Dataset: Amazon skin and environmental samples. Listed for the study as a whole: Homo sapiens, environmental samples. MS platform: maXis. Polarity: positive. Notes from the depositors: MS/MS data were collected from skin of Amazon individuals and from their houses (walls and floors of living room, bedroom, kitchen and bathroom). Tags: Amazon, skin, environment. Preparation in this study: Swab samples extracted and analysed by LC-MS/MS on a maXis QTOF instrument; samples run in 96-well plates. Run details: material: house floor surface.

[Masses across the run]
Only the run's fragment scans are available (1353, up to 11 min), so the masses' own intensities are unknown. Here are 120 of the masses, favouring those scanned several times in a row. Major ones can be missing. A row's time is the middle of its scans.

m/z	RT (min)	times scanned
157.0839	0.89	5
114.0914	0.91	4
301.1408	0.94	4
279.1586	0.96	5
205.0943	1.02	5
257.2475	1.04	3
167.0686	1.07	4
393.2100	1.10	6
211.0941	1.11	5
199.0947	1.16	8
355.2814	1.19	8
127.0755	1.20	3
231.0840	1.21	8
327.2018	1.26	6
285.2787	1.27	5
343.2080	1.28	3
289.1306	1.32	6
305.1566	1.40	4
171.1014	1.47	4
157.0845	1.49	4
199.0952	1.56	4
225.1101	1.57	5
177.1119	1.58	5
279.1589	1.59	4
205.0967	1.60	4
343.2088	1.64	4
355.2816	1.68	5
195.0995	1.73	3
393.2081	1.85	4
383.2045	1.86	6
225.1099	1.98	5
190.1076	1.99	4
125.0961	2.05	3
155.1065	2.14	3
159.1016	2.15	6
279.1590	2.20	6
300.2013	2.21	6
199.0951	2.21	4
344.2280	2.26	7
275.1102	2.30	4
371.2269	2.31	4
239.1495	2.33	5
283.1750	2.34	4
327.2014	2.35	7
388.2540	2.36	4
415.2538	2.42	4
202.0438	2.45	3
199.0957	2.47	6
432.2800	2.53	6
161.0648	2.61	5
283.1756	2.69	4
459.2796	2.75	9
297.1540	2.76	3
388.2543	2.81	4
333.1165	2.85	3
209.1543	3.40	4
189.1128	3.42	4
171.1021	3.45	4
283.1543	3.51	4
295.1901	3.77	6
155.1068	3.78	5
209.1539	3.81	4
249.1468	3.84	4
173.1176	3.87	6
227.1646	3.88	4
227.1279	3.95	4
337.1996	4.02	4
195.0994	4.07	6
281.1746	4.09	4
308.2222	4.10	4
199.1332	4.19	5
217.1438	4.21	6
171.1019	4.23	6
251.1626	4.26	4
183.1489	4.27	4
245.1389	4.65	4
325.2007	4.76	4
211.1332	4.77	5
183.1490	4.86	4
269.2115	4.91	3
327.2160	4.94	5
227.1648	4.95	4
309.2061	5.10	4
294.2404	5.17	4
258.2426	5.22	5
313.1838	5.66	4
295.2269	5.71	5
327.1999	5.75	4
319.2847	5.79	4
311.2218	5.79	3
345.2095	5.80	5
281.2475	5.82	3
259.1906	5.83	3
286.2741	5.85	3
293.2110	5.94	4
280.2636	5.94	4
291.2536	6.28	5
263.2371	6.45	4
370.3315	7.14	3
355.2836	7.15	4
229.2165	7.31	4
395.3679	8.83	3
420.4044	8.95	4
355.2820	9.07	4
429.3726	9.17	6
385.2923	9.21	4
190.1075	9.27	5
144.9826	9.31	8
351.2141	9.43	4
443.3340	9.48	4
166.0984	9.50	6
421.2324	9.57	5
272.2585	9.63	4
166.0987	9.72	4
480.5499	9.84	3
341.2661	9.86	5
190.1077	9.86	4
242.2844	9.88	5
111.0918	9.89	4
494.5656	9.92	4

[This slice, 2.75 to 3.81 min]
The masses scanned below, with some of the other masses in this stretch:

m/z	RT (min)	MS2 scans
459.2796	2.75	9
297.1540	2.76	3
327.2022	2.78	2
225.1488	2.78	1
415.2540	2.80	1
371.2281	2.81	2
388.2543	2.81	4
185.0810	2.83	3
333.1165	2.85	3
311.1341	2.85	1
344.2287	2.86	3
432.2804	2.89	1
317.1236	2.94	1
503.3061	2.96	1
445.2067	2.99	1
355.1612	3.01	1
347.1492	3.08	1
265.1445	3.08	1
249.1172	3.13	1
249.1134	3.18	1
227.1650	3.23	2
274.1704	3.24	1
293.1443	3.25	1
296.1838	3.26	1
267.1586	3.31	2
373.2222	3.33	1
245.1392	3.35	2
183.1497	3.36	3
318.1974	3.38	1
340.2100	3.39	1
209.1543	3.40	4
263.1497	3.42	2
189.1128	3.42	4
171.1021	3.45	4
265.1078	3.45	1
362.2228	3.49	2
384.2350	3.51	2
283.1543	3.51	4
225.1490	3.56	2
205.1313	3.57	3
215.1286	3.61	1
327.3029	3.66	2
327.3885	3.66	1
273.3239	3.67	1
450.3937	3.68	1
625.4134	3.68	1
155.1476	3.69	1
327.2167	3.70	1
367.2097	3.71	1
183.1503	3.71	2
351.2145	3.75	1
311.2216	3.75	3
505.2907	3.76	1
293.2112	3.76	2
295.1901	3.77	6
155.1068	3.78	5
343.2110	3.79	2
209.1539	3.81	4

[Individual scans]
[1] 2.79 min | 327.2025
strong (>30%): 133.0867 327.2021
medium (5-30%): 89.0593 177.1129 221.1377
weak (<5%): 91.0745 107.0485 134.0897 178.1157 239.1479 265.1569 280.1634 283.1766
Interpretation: heptaethylene glycol, OCCOCCOCCOCCOCCOCCOCCO; C14H30O8, [M+H]+. No standard was run.
Peaks:
- m/z 89.0593 C4H9O2+ from *CCOCCO
- m/z 91.0745 C4H11O2+ from *CCOCCO
- m/z 107.0485 C7H7O+
- m/z 133.0867 C6H13O3+ from *CCOCCOCCO
- m/z 177.1129 C8H17O4+ from *CCOCCOCCOCCO
- m/z 221.1377 C10H21O5+ from *CCOCCOCCOCCOCCO
- m/z 239.1479 C10H23O6+ from *OCCOCCOCCOCCOCCO
- m/z 283.1766 C12H27O7+ (loss of C2H4O)
- m/z 327.2021 precursor
Possible structures for C14H30O8 [M+H]+ (probability):
- 0.92 heptaethylene glycol, OCCOCCOCCOCCOCCOCCOCCO
- 0.08 none of these

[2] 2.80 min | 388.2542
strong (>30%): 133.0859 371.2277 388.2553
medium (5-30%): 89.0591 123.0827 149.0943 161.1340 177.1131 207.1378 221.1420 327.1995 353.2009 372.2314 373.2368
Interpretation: Likely Octaethylene glycol, OCCOCCOCCOCCOCCOCCOCCOCCO (C16H34O9, [M+NH4]+). Likely class: Organooxygen compounds.
Peaks:
- m/z 89.0591 C4H9O2+ from *CCOCCO
- m/z 133.0859 C6H13O3+ from *CCOCCOCCO
- m/z 177.1131 C8H17O4+ from *CCOCCOCCOCCO
- m/z 207.1378 C13H19O2+
- m/z 327.1995 C14H31O8+ from *OCCOCCOCCOCCOCCOCCOCCO
- m/z 371.2277 C16H35O9+ (loss of NH3)
- m/z 388.2553 precursor
Possible structures for C16H34O9 [M+NH4]+ (probability):
- 0.80 Octaethylene glycol, OCCOCCOCCOCCOCCOCCOCCOCCO
- 0.20 none of these

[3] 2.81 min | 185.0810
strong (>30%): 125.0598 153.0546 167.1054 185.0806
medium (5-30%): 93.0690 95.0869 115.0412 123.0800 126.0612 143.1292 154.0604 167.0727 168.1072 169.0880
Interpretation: C9H13O4+; most likely C9H12O4 as [M+H]+. No structure assigned.

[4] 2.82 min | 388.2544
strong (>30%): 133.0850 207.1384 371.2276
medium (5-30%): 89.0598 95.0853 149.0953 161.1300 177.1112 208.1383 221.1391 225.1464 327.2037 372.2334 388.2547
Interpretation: Likely Octaethylene glycol, OCCOCCOCCOCCOCCOCCOCCOCCO (C16H34O9, [M+NH4]+). Likely class: Organooxygen compounds.
Peaks:
- m/z 89.0598 C4H9O2+ from *CCOCCO
- m/z 95.0853 C7H11+
- m/z 133.0850 C6H13O3+ from *CCOCCOCCO
- m/z 149.0953 C10H13O+
- m/z 177.1112 C8H17O4+ from *CCOCCOCCOCCO
- m/z 207.1384 C13H19O2+
- m/z 371.2276 C16H35O9+ (loss of NH3)
- m/z 388.2547 precursor
Possible structures for C16H34O9 [M+NH4]+ (probability):
- 0.81 Octaethylene glycol, OCCOCCOCCOCCOCCOCCOCCOCCO
- 0.19 none of these

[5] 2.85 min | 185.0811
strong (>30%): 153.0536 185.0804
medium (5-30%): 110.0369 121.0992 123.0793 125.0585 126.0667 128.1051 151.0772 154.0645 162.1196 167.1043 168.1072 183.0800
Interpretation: C9H13O4+; most likely C9H12O4 as [M+H]+. No structure assigned.

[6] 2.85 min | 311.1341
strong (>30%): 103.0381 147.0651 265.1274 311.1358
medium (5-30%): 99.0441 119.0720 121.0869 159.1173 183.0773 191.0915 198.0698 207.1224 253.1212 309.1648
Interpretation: Ion formula probably C12H23O9+.
Peaks:
- m/z 99.0441 C5H7O2+
- m/z 103.0381 C4H7O3+
- m/z 121.0869 C5H13O3+
- m/z 147.0651 C6H11O4+
- m/z 191.0915 C8H15O5+
- m/z 207.1224 C9H19O5+
- m/z 265.1274 C11H21O7+ (loss of CH2O2)
- m/z 311.1358 precursor

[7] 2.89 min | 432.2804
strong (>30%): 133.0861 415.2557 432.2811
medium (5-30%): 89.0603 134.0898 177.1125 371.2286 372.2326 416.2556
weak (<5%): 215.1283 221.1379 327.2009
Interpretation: Likely Nonaethylene glycol, OCCOCCOCCOCCOCCOCCOCCOCCOCCO (C18H38O10, [M+NH4]+). Likely class: Organooxygen compounds.
Peaks:
- m/z 89.0603 C4H9O2+ from *CCOCCO
- m/z 133.0861 C6H13O3+ from *CCOCCOCCO
- m/z 177.1125 C8H17O4+ from *CCOCCOCCOCCO
- m/z 215.1283 C11H19O4+
- m/z 221.1379 C10H21O5+ from *CCOCCOCCOCCOCCO
- m/z 327.2009 C14H31O8+ from *OCCOCCOCCOCCOCCOCCOCCO
- m/z 371.2286 C16H35O9+ from *OCCOCCOCCOCCOCCOCCOCCOCCO
- m/z 415.2557 C18H39O10+ (loss of NH3)
- m/z 432.2811 precursor
Possible structures for C18H38O10 [M+NH4]+ (probability):
- 0.83 Nonaethylene glycol, OCCOCCOCCOCCOCCOCCOCCOCCOCCO
- 0.17 none of these

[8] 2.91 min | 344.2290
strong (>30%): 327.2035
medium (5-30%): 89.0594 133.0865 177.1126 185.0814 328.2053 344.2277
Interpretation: Comes out with scan 1, and together they fit one molecule, C14H30O8, as [M+H]+ there and [M+NH4]+ here. heptaethylene glycol, OCCOCCOCCOCCOCCOCCOCCO; C14H30O8, [M+NH4]+. No standard was run. Likely class: Organooxygen compounds.
Peaks:
- m/z 89.0594 C4H9O2+ from *CCOCCO
- m/z 133.0865 C6H13O3+ from *CCOCCOCCO
- m/z 177.1126 C8H17O4+ from *CCOCCOCCOCCO
- m/z 185.0814 C9H13O4+
- m/z 327.2035 C14H31O8+ (loss of NH3)
- m/z 344.2277 precursor
Possible structures for C14H30O8 [M+NH4]+ (probability):
- 0.96 heptaethylene glycol, OCCOCCOCCOCCOCCOCCOCCO
- 0.04 none of these

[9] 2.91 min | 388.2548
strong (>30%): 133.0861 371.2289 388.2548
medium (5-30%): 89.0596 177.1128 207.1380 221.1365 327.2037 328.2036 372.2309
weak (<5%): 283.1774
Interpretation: Likely Octaethylene glycol, OCCOCCOCCOCCOCCOCCOCCOCCO (C16H34O9, [M+NH4]+). Likely class: Organooxygen compounds.
Peaks:
- m/z 89.0596 C4H9O2+ from *CCOCCO
- m/z 133.0861 C6H13O3+ from *CCOCCOCCO
- m/z 177.1128 C8H17O4+ from *CCOCCOCCOCCO
- m/z 207.1380 C13H19O2+
- m/z 371.2289 C16H35O9+ (loss of NH3)
- m/z 388.2548 precursor
Possible structures for C16H34O9 [M+NH4]+ (probability):
- 0.85 Octaethylene glycol, OCCOCCOCCOCCOCCOCCOCCOCCO
- 0.15 none of these

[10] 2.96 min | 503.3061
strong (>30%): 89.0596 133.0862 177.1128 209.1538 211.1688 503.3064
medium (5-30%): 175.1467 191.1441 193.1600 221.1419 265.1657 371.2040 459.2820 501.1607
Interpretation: [M+H]+ of C22H46O12; probably undecaethylene glycol, OCCOCCOCCOCCOCCOCCOCCOCCOCCOCCOCCO or a near isomer. Likely class: Organooxygen compounds.
Peaks:
- m/z 89.0596 C4H9O2+
- m/z 133.0862 C6H13O3+
- m/z 177.1128 C8H17O4+
- m/z 191.1441 C13H19O+
- m/z 209.1538 C13H21O2+
- m/z 211.1688 C13H23O2+
- m/z 265.1657 C12H25O6+
- m/z 371.2040 C19H31O7+
- m/z 459.2820 C20H43O11+ (loss of C2H4O)
- m/z 503.3064 precursor
Possible structures for C22H46O12 [M+H]+ (probability):
- 0.41 undecaethylene glycol, OCCOCCOCCOCCOCCOCCOCCOCCOCCOCCOCCO
- 0.59 none of these

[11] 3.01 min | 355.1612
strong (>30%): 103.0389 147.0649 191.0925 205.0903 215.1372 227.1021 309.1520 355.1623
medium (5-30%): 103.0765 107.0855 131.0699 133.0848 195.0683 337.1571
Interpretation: Fragments with one fitting formula: 107.0855 C8H11+, 103.0389 C4H7O3+. Formula: undetermined. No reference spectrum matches.

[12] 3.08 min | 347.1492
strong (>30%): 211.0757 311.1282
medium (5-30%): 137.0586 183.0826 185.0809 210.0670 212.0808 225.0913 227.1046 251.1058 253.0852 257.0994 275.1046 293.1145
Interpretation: C19H23O6+; most likely C19H22O6 as [M+H]+. No structure assigned. This scan alone may not settle the call.
Peaks:
- m/z 185.0809 C9H13O4+
- m/z 210.0670 C14H10O2+•
- m/z 211.0757 C14H11O2+
- m/z 225.0913 C15H13O2+
- m/z 251.1058 C17H15O2+
- m/z 253.0852 C16H13O3+
- m/z 311.1282 C19H19O4+ (loss of 2 H2O)

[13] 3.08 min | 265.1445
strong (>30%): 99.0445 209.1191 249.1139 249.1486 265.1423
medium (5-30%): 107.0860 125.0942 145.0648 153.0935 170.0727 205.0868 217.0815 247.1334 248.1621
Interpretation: Composition C15H21O4+; not identified further.

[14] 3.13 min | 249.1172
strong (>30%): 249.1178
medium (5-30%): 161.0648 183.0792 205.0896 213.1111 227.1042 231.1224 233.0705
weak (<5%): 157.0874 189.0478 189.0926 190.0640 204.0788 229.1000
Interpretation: Formula: undetermined. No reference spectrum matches.

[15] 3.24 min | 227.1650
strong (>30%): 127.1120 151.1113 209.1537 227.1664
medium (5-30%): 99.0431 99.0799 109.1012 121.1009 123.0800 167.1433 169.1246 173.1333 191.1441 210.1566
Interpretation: C13H23O3+; most likely C13H22O3 as [M+H]+. No structure assigned.
Peaks:
- m/z 99.0431 C5H7O2+
- m/z 99.0799 C6H11O+
- m/z 109.1012 C8H13+
- m/z 121.1009 C9H13+
- m/z 123.0800 C8H11O+
- m/z 127.1120 C8H15O+
- m/z 151.1113 C10H15O+ (loss of C3H8O2)
- m/z 167.1433 C11H19O+ (loss of C2H4O2)
- m/z 173.1333 C13H17+ (loss of 3 H2O)
- m/z 191.1441 C13H19O+ (loss of 2 H2O)
- m/z 209.1537 C13H21O2+ (loss of H2O)
- m/z 227.1664 precursor

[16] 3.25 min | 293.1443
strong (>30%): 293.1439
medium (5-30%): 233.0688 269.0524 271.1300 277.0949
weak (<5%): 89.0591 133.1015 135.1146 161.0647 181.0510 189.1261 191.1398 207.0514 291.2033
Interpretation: Fragments with one fitting formula: 89.0591 C4H9O2+. Commonly read as 89.0591 (polyethylene glycol unit), though other structures fit. Formula: undetermined. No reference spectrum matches.

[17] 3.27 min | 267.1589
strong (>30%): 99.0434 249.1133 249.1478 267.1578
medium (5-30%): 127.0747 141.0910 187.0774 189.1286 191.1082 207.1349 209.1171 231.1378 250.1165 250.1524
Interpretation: Composition C15H23O4+; not identified further. This scan alone may not settle the call.

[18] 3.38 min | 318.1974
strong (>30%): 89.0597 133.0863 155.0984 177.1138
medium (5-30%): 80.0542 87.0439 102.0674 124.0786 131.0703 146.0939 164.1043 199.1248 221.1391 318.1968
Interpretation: Fragments with one fitting formula: 89.0597 C4H9O2+, 87.0439 C4H7O2+. Commonly read as 89.0597 (polyethylene glycol unit), though other structures fit. Formula: undetermined. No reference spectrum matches.

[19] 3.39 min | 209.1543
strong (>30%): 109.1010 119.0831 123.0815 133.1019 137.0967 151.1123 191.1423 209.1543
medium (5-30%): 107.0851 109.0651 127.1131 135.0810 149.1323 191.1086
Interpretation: Composition C13H21O2+; not identified further.
Peaks:
- m/z 107.0851 C8H11+
- m/z 109.0651 C7H9O+
- m/z 109.1010 C8H13+
- m/z 123.0815 C8H11O+ (loss of C5H10O)
- m/z 133.1019 C10H13+ (loss of C3H8O2)
- m/z 135.0810 C9H11O+ (loss of C4H10O)
- m/z 137.0967 C9H13O+ (loss of C4H8O)
- m/z 149.1323 C11H17+ (loss of C2H4O2)
- m/z 151.1123 C10H15O+ (loss of C3H6O)
- m/z 191.1423 C13H19O+ (loss of H2O)
- m/z 209.1543 precursor

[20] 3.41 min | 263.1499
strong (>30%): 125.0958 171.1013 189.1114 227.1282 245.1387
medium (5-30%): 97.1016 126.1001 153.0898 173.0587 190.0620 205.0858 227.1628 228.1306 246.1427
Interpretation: C12H23O6+; most likely C12H22O6 as [M+H]+. No structure assigned.
Peaks:
- m/z 97.1016 C7H13+
- m/z 125.0958 C8H13O+
- m/z 171.1013 C9H15O3+ (loss of C3H8O3)
- m/z 189.1114 C9H17O4+ (loss of C3H6O2)
- m/z 227.1282 C12H19O4+ (loss of 2 H2O)
- m/z 245.1387 C12H21O5+ (loss of H2O)

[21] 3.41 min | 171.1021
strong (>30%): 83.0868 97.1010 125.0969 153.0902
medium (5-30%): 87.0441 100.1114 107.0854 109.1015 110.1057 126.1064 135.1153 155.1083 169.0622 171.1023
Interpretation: Composition C9H15O3+; not identified further.
Peaks:
- m/z 87.0441 C4H7O2+ (loss of C5H8O)
- m/z 97.1010 C7H13+ (loss of C2H2O3)
- m/z 107.0854 C8H11+ (loss of CH2O2 + H2O)
- m/z 109.1015 C8H13+ (loss of CH2O3)
- m/z 125.0969 C8H13O+ (loss of CH2O2)
- m/z 153.0902 C9H13O2+ (loss of H2O)
- m/z 171.1023 precursor

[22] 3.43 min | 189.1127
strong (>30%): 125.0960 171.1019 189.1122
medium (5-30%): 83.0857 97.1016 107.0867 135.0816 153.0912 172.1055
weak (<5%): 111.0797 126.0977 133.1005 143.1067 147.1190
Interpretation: Level 3: C9H16O4 | [M+H]+ | Azelaic acid or isomer | O=C(O)CCCCCCCC(=O)O Lipid shorthand: FA 9:1;O2. Compound class: Lipids and lipid-like molecules > Fatty Acyls.
Peaks:
- m/z 83.0857 C6H11+
- m/z 97.1016 C7H13+ (loss of C2H4O4)
- m/z 111.0797 C7H11O+ (loss of C2H6O3)
- m/z 125.0960 C8H13O+ (loss of CH2O2 + H2O)
- m/z 143.1067 C8H15O2+ (loss of CH2O2)
- m/z 153.0912 C9H13O2+ (loss of 2 H2O)
- m/z 171.1019 C9H15O3+ (loss of H2O)
- m/z 189.1122 precursor

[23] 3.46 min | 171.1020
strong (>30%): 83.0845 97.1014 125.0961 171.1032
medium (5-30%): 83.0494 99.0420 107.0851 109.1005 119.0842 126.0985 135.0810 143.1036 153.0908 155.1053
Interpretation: Elutes with scan 22, and the two masses fit one molecule, C9H16O4, as [M+H]+ there and [M+H-H2O]+ here. That would make the ion C9H15O3+.
Peaks:
- m/z 83.0494 C5H7O+ (loss of C4H8O2)
- m/z 83.0845 C6H11+ (loss of C3H4O3)
- m/z 97.1014 C7H13+ (loss of C2H2O3)
- m/z 107.0851 C8H11+ (loss of CH2O2 + H2O)
- m/z 109.1005 C8H13+ (loss of CH2O3)
- m/z 125.0961 C8H13O+ (loss of CH2O2)
- m/z 135.0810 C9H11O+ (loss of 2 H2O)
- m/z 153.0908 C9H13O2+ (loss of H2O)
- m/z 171.1032 precursor

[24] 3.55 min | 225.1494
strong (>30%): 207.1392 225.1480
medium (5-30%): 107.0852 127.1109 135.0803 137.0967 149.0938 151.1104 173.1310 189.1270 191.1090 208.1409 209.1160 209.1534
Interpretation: Composition C13H21O3+; not identified further.
Peaks:
- m/z 107.0852 C8H11+
- m/z 127.1109 C8H15O+ (loss of C5H6O2)
- m/z 135.0803 C9H11O+ (loss of C4H10O2)
- m/z 137.0967 C9H13O+ (loss of C4H8O2)
- m/z 189.1270 C13H17O+ (loss of 2 H2O)
- m/z 207.1392 C13H19O2+ (loss of H2O)
- m/z 209.1160 C12H17O3+ (loss of CH4)
- m/z 225.1480 precursor

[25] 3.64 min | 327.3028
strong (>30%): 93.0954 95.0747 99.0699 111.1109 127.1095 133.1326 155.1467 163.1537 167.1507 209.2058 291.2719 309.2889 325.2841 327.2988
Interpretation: Formula: undetermined. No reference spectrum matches.

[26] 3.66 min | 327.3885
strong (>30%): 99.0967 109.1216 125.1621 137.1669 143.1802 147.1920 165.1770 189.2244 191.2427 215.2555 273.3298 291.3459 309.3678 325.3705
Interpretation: Formula: undetermined. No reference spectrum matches.

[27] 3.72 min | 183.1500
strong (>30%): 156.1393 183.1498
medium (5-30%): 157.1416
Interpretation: C10H19N2O+; most likely C10H18N2O as [M+H]+. No structure assigned.
Peaks:
- m/z 156.1393 C9H18NO+ (loss of HCN)
- m/z 183.1498 precursor

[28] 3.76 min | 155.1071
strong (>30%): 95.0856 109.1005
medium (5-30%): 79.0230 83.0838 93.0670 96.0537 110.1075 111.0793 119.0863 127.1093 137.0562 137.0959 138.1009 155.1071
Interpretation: Composition C9H15O2+; not identified further.
Peaks:
- m/z 95.0856 C7H11+ (loss of C2H4O2)
- m/z 109.1005 C8H13+ (loss of CH2O2)
- m/z 119.0863 C9H11+ (loss of 2 H2O)
- m/z 137.0959 C9H13O+ (loss of H2O)
- m/z 155.1071 precursor
Possible structures for C9H14O2 [M+H]+ (probability):
- 0.06 5-pentyl-3H-furan-2-one, CCCCCC1=CCC(=O)O1
- 0.04 (2-Hydroxymethyl-cyclohexyl)-acetic acid lactone, O=C1CC2CCCCC2CO1
- 0.90 none of these

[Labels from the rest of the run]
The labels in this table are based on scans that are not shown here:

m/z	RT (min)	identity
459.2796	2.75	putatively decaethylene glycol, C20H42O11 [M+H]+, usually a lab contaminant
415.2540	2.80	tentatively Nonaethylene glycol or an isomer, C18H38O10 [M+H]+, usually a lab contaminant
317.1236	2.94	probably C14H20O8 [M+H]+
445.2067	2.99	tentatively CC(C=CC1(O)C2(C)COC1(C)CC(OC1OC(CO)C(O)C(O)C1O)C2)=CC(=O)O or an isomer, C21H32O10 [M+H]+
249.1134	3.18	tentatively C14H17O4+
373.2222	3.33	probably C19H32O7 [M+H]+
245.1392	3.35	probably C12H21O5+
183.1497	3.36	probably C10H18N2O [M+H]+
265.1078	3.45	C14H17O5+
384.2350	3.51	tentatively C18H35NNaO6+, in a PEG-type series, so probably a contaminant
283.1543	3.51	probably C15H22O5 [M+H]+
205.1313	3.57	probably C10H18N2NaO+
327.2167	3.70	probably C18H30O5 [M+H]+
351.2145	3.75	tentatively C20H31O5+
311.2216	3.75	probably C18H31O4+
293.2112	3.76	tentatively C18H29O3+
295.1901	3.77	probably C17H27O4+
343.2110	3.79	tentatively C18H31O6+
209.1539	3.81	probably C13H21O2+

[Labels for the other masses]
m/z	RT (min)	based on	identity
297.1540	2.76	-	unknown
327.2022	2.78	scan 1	heptaethylene glycol, C14H30O8 [M+H]+, usually a lab contaminant
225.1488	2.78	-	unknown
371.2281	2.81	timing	probably [M+H]+ of the molecule that gives 388.2543 (likely Octaethylene glycol), usually a lab contaminant
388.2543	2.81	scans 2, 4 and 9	likely Octaethylene glycol, C16H34O9 [M+NH4]+, usually a lab contaminant
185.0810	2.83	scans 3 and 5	probably C9H12O4 [M+H]+
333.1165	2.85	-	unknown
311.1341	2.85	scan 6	tentatively C12H23O9+
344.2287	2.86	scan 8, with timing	probably [M+NH4]+ of the molecule that gives 327.2022 (heptaethylene glycol), usually a lab contaminant
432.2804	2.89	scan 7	likely Nonaethylene glycol, C18H38O10 [M+NH4]+, usually a lab contaminant
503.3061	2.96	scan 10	likely undecaethylene glycol or an isomer, C22H46O12 [M+H]+, usually a lab contaminant
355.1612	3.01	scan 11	unknown
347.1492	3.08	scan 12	probably C19H22O6 [M+H]+
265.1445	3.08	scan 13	probably C15H21O4+
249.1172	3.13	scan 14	unknown
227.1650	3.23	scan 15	probably C13H22O3 [M+H]+
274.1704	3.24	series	likely a PEG-type polymer or detergent, in a series 44.026 Da apart in neutral mass
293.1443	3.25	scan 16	unknown
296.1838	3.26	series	likely a PEG-type polymer or detergent, in a series 44.026 Da apart in neutral mass
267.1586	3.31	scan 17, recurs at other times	probably C15H23O4+ (perhaps background, or a peak's tail)
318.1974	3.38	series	likely a PEG-type polymer or detergent, in a series 44.026 Da apart in neutral mass
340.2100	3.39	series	likely a PEG-type polymer or detergent, in a series 44.026 Da apart in neutral mass
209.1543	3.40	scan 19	C13H21O2+
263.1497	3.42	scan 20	probably C12H22O6 [M+H]+
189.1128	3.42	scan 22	tentatively Azelaic acid or an isomer, C9H16O4 [M+H]+
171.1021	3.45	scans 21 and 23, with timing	probably [M+H-H2O]+ of the molecule that gives 189.1128 (tentatively Azelaic acid or an isomer)
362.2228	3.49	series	likely a PEG-type polymer or detergent, in a series 44.026 Da apart in neutral mass
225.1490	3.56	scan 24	C13H21O3+
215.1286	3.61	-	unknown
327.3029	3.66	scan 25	unknown
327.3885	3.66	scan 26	unknown
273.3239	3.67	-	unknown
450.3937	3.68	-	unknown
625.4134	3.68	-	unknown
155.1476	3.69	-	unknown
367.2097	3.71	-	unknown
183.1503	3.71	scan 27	probably C10H18N2O [M+H]+
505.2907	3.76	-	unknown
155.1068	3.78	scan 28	C9H15O2+

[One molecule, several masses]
- At 2.78 min, 2 masses probably come from one molecule, heptaethylene glycol (C14H30O8), usually a lab contaminant: 327.2022 [M+H]+ and 344.2287 [M+NH4]+.
- At 2.81 min, 2 masses probably come from one molecule, likely Octaethylene glycol (C16H34O9), usually a lab contaminant: 388.2543 [M+NH4]+ and 371.2281 [M+H]+.
- At 3.42 min, 2 masses probably come from one molecule, tentatively Azelaic acid or an isomer (C9H16O4): 189.1128 [M+H]+ and 171.1021 [M+H-H2O]+.